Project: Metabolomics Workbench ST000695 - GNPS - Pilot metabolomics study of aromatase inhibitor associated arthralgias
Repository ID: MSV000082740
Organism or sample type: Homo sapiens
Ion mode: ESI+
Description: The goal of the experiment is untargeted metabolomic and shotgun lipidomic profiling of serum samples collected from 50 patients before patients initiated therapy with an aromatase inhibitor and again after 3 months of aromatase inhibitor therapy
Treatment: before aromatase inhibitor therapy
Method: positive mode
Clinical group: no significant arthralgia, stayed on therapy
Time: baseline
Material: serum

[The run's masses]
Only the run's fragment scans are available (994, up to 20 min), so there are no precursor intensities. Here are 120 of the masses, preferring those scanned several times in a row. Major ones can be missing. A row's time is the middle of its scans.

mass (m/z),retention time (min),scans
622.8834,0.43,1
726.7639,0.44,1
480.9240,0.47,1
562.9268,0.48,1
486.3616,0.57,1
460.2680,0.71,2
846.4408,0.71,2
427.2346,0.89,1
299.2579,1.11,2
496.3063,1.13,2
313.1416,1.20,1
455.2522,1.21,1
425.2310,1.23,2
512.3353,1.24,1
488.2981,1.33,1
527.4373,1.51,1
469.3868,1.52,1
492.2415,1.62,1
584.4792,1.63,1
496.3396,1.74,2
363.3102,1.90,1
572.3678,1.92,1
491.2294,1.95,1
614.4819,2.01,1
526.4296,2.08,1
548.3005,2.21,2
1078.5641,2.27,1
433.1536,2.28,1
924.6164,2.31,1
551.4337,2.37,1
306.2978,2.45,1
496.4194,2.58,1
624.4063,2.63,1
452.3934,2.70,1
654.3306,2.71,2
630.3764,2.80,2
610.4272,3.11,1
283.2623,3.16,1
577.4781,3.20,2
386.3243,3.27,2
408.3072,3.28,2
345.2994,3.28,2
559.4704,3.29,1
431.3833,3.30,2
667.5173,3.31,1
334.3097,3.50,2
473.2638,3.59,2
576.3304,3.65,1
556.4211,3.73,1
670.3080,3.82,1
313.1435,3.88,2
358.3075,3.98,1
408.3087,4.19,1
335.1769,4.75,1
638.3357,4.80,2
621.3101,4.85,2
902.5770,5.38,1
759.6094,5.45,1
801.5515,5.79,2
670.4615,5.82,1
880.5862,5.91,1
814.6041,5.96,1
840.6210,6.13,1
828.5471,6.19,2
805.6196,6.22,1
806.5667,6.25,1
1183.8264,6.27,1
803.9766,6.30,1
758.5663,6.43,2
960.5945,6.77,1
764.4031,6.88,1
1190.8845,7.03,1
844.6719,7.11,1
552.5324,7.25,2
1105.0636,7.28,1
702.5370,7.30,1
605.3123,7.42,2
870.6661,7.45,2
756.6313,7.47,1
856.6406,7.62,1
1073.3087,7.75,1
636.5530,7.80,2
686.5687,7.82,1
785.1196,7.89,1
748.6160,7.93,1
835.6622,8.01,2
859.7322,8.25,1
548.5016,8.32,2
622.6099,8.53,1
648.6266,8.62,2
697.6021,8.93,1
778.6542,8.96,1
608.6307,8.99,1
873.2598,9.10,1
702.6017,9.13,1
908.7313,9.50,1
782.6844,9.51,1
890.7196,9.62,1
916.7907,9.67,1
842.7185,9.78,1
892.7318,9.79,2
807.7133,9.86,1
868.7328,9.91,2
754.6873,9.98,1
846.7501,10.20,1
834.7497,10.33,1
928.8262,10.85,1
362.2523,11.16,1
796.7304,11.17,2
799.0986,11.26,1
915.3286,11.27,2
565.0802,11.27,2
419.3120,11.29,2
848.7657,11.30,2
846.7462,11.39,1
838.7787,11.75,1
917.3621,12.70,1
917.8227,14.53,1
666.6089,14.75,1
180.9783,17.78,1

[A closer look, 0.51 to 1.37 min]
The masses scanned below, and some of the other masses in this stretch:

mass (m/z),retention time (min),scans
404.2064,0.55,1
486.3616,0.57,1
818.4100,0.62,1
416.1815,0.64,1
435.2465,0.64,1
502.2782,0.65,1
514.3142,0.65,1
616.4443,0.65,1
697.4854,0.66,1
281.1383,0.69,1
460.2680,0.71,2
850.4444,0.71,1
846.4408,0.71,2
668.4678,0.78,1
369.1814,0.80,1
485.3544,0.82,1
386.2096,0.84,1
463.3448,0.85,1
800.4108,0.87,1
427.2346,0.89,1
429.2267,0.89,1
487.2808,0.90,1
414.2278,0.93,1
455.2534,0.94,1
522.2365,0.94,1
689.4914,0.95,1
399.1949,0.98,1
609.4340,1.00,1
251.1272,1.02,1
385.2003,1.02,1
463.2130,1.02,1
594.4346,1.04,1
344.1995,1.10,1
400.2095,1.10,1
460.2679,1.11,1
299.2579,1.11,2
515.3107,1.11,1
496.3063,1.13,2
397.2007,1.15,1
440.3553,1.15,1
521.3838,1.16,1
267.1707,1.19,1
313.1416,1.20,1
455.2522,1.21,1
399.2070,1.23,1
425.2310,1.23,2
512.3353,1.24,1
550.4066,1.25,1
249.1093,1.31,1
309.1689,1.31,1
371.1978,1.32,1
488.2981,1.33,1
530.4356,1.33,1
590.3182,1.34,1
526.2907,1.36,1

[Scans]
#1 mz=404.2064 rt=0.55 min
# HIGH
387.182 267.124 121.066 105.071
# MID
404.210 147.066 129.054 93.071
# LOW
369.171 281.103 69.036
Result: Ion C22H30NO6+, likely [M+NH4]+ of C22H26O6; structure open.
Peak assignments: m/z 404.210 precursor; m/z 387.182 C22H27O6+ loss of NH3; m/z 281.103 C14H17O6+; m/z 267.124 C14H19O5+; m/z 147.066 C6H11O4+; m/z 129.054 C6H9O3+; m/z 121.066 C8H9O+; m/z 93.071 C7H9+
Possible structures for C22H26O6 [M+NH4]+ (probability): Cc1ccc(C2OC3COC(c4ccc(C)cc4)OC3C(C(O)CO)O2)cc1 47%; Cc1cccc(C2OC3COC(c4cccc(C)c4)OC3C(C(O)CO)O2)c1 6%; Cc1ccccc1C1OC2COC(c3ccccc3C)OC2C(C(O)CO)O1 5%; Cc1ccc(C2OCC(C3OC(c4ccc(C)cc4)OC3C(O)CO)O2)cc1 4%; something else 38%

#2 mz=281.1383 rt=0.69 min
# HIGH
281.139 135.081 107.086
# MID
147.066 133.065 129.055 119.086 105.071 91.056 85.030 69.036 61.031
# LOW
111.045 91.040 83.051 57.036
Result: Ion formula C15H21O5+; adduct and structure open.
Peak assignments: m/z 281.139 precursor; m/z 147.066 C6H11O4+; m/z 135.081 C9H11O+; m/z 133.065 C9H9O+; m/z 129.055 C6H9O3+; m/z 119.086 C9H11+; m/z 111.045 C6H7O2+; m/z 107.086 C8H11+; m/z 105.071 C8H9+; m/z 91.040 C3H7O3+

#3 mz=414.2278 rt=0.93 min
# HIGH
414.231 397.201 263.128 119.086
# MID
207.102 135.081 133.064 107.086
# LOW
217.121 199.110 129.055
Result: Ion formula C24H32NO5+; adduct and structure open.
Peak assignments: m/z 414.231 precursor; m/z 397.201 C24H29O5+ loss of NH3; m/z 263.128 C15H19O4+; m/z 207.102 C12H15O3+; m/z 135.081 C9H11O+; m/z 133.064 C9H9O+; m/z 119.086 C9H11+; m/z 107.086 C8H11+

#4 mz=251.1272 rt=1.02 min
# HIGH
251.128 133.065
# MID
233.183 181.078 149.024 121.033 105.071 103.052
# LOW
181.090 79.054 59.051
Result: Ion C14H19O4+, likely [M+H]+ of C14H18O4; structure open.
Peak assignments: m/z 251.128 precursor; m/z 149.024 C8H5O3+; m/z 133.065 C9H9O+; m/z 105.071 C8H9+

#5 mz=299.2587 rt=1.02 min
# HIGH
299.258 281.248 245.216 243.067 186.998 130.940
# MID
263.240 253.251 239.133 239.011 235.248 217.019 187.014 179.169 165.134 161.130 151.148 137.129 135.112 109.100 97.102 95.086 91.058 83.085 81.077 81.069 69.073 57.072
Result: Best ion formula, uncertain: C18H35O3+. This scan alone may not settle the call.

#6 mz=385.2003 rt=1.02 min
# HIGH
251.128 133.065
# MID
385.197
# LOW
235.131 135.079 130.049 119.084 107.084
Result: Ion C23H29O5+, likely [M+H]+ of C23H28O5; structure open.
Peak assignments: m/z 385.197 precursor; m/z 251.128 C14H19O4+; m/z 133.065 C9H9O+

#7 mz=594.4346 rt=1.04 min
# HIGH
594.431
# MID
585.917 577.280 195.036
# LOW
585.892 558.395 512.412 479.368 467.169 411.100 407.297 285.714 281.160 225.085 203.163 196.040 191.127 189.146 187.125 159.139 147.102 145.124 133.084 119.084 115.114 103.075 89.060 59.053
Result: Fragments with one fitting formula: 159.139 C9H19O2+, 147.102 C7H15O3+, 145.124 C8H17O2+, 89.060 C4H9O2+. Formula: undetermined. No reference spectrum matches.

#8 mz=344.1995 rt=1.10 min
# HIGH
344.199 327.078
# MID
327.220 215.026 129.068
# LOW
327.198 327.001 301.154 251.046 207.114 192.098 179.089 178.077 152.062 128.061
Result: Best ion formula, uncertain: C24H26NO+. This scan alone may not settle the call.

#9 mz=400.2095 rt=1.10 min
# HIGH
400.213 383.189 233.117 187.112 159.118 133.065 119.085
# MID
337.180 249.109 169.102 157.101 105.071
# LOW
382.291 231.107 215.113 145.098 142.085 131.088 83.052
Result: Ion C23H30NO5+, likely [M+NH4]+ of C23H26O5; structure open.
Peak assignments: m/z 400.213 precursor; m/z 337.180 C22H25O3+ loss of CH5NO2; m/z 233.117 C14H17O3+; m/z 187.112 C13H15O+; m/z 169.102 C13H13+; m/z 159.118 C12H15+; m/z 157.101 C12H13+; m/z 133.065 C9H9O+; m/z 119.085 C9H11+

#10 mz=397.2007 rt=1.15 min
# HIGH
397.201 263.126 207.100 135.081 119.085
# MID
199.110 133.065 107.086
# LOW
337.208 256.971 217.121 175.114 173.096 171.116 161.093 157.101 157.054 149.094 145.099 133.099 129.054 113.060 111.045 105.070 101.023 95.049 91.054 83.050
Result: Best ion formula, uncertain: C24H29O5+.
Peak assignments: m/z 397.201 precursor; m/z 263.126 C15H19O4+; m/z 207.100 C12H15O3+; m/z 173.096 C12H13O+; m/z 171.116 C13H15+; m/z 157.101 C12H13+; m/z 135.081 C9H11O+; m/z 133.065 C9H9O+; m/z 129.054 C6H9O3+; m/z 119.085 C9H11+; m/z 113.060 C6H9O2+; m/z 107.086 C8H11+; m/z 105.070 C8H9+; m/z 101.023 C4H5O3+; m/z 95.049 C6H7O+; m/z 91.054 C7H7+
Possible structures for C24H30O6 [M+H-H2O]+ (probability): Dimethyldibenzylidene sorbitol, Cc1ccc(C2OC3COC(c4ccc(C)c(C)c4)OC3C(C(O)CO)O2)cc1C 10%; Cc1cc(C)cc(C2OC3COC(c4cc(C)cc(C)c4)OC3C(C(O)CO)O2)c1 3%; something else 87%

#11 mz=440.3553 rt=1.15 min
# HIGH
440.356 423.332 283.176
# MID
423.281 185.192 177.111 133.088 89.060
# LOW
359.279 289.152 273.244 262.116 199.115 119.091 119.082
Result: Tentatively CCCCCCCCCCOCCOCCOCCOCCOCCOCCO or a related isomer (C22H46O7, [M+NH4]+).
Peak assignments: m/z 440.356 precursor; m/z 423.332 C22H47O7+ loss of NH3; m/z 283.176 C12H27O7+; m/z 177.111 C8H17O4+; m/z 89.060 C4H9O2+

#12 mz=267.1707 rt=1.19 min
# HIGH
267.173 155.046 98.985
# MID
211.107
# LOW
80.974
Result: [M+H]+ of C12H27O4P, probably Tributyl phosphate, CCCCOP(=O)(OCCCC)OCCCC. This scan alone may not settle the call.
Peak assignments: m/z 267.173 precursor; m/z 98.985 H4O4P+
Possible structures for C12H27O4P [M+H]+ (probability): Tributyl phosphate, CCCCOP(=O)(OCCCC)OCCCC 79%; Triisobutyl phosphate, CC(C)COP(=O)(OCC(C)C)OCC(C)C 8%; something else 13%

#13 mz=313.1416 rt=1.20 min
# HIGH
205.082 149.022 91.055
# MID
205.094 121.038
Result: Ion formula C19H21O4+; adduct and structure open. This scan alone may not settle the call.

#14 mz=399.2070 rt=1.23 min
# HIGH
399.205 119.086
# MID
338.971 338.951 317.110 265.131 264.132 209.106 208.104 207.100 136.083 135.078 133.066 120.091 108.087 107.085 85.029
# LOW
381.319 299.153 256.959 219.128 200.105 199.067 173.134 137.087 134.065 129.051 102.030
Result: Fragments with one fitting formula: 173.134 C13H17+, 119.086 C9H11+, 107.085 C8H11+, 85.029 C4H5O2+. Formula: undetermined. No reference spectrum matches.

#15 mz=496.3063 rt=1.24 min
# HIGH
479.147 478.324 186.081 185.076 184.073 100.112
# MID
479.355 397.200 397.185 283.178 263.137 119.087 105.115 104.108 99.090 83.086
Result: Fragments with one fitting formula: 104.108 C5H14NO+, 100.112 C6H14N+, 83.086 C6H11+. Formula: undetermined. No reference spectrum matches.

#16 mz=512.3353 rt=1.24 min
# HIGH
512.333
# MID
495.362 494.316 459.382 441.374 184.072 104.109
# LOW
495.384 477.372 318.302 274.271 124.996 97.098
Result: Best ion formula, uncertain: C24H51NO8P+. This scan alone may not settle the call.

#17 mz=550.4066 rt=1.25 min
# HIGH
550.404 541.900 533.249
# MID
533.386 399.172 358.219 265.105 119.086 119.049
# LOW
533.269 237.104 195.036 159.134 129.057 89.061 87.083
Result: Precursor loses NH3 to 533.386. Fragments with one fitting formula: 119.086 C9H11+, 89.061 C4H9O2+. Formula: undetermined. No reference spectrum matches.

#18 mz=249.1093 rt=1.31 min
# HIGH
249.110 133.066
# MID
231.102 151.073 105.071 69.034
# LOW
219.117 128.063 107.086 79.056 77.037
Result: Ion formula C14H17O4+; adduct and structure open.
Peak assignments: m/z 249.110 precursor; m/z 231.102 C14H15O3+ loss of H2O; m/z 133.066 C9H9O+; m/z 69.034 C4H5O+

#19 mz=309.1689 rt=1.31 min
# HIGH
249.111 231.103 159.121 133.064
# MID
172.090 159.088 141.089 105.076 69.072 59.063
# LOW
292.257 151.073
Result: Ion C17H25O5+, likely [M+H]+ of C17H24O5; structure open. This scan alone may not settle the call.
Peak assignments: m/z 249.111 C14H17O4+ loss of C3H8O; m/z 231.103 C14H15O3+; m/z 133.064 C9H9O+

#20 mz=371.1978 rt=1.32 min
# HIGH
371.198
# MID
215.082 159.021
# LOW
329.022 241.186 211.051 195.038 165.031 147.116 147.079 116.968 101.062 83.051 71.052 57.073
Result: Likely metal adduct ion.

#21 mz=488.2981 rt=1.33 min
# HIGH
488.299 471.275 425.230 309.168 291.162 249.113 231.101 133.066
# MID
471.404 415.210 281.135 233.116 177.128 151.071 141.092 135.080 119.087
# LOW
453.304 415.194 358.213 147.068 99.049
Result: Best ion formula, uncertain: C28H42NO6+.
Peak assignments: m/z 488.299 precursor; m/z 471.275 C28H39O6+ loss of NH3; m/z 425.230 C26H33O5+; m/z 415.210 C24H31O6+ loss of C4H11N; m/z 309.168 C17H25O5+; m/z 249.113 C14H17O4+; m/z 233.116 C14H17O3+; m/z 231.101 C14H15O3+; m/z 177.128 C12H17O+; m/z 141.092 C8H13O2+; m/z 135.080 C9H11O+; m/z 133.066 C9H9O+; m/z 119.087 C9H11+

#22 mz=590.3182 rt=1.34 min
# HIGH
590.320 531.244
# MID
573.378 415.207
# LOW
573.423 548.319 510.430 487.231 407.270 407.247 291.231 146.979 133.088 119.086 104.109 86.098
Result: Best ion formula, uncertain: C30H50NNaO7P+. This scan alone may not settle the call.

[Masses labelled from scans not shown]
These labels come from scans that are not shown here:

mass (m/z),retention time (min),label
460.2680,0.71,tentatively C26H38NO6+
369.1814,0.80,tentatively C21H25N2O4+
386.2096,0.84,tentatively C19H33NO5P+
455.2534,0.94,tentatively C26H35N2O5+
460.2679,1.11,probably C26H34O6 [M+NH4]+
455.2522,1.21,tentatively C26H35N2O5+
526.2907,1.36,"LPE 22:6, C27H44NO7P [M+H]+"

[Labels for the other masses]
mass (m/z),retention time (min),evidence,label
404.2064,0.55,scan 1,probably C22H26O6 [M+NH4]+
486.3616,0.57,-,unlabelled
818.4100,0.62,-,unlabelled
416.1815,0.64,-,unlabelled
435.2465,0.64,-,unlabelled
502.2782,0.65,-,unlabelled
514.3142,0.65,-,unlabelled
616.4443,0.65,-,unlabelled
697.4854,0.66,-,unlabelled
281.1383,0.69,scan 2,C15H21O5+
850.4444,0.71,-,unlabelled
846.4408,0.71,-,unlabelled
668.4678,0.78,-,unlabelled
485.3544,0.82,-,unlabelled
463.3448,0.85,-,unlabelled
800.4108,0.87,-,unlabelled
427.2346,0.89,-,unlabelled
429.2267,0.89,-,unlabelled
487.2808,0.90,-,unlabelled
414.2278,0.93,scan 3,C24H32NO5+
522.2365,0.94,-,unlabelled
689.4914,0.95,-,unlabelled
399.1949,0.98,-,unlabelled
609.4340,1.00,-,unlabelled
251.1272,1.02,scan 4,probably C14H18O4 [M+H]+
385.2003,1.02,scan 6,probably C23H28O5 [M+H]+
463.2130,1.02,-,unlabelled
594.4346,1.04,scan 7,unlabelled
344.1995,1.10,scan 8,tentatively C24H26NO+
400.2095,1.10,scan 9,probably C23H26O5 [M+NH4]+
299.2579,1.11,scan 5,tentatively C18H35O3+
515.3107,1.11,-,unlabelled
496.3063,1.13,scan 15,unlabelled
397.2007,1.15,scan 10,tentatively C24H29O5+
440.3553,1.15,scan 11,"tentatively CCCCCCCCCCOCCOCCOCCOCCOCCOCCO or an isomer, C22H46O7 [M+NH4]+, usually a lab contaminant"
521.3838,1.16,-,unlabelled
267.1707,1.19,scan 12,"likely Tributyl phosphate, C12H27O4P [M+H]+, usually a lab contaminant"
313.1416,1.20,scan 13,probably C19H21O4+
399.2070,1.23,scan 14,unlabelled
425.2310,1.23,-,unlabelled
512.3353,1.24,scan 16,tentatively C24H51NO8P+
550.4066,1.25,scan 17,unlabelled
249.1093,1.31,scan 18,C14H17O4+
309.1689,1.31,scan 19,probably C17H24O5 [M+H]+
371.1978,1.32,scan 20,probably a metal adduct ion
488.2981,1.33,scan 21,tentatively C28H42NO6+
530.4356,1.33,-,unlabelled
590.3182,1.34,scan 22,tentatively C30H50NNaO7P+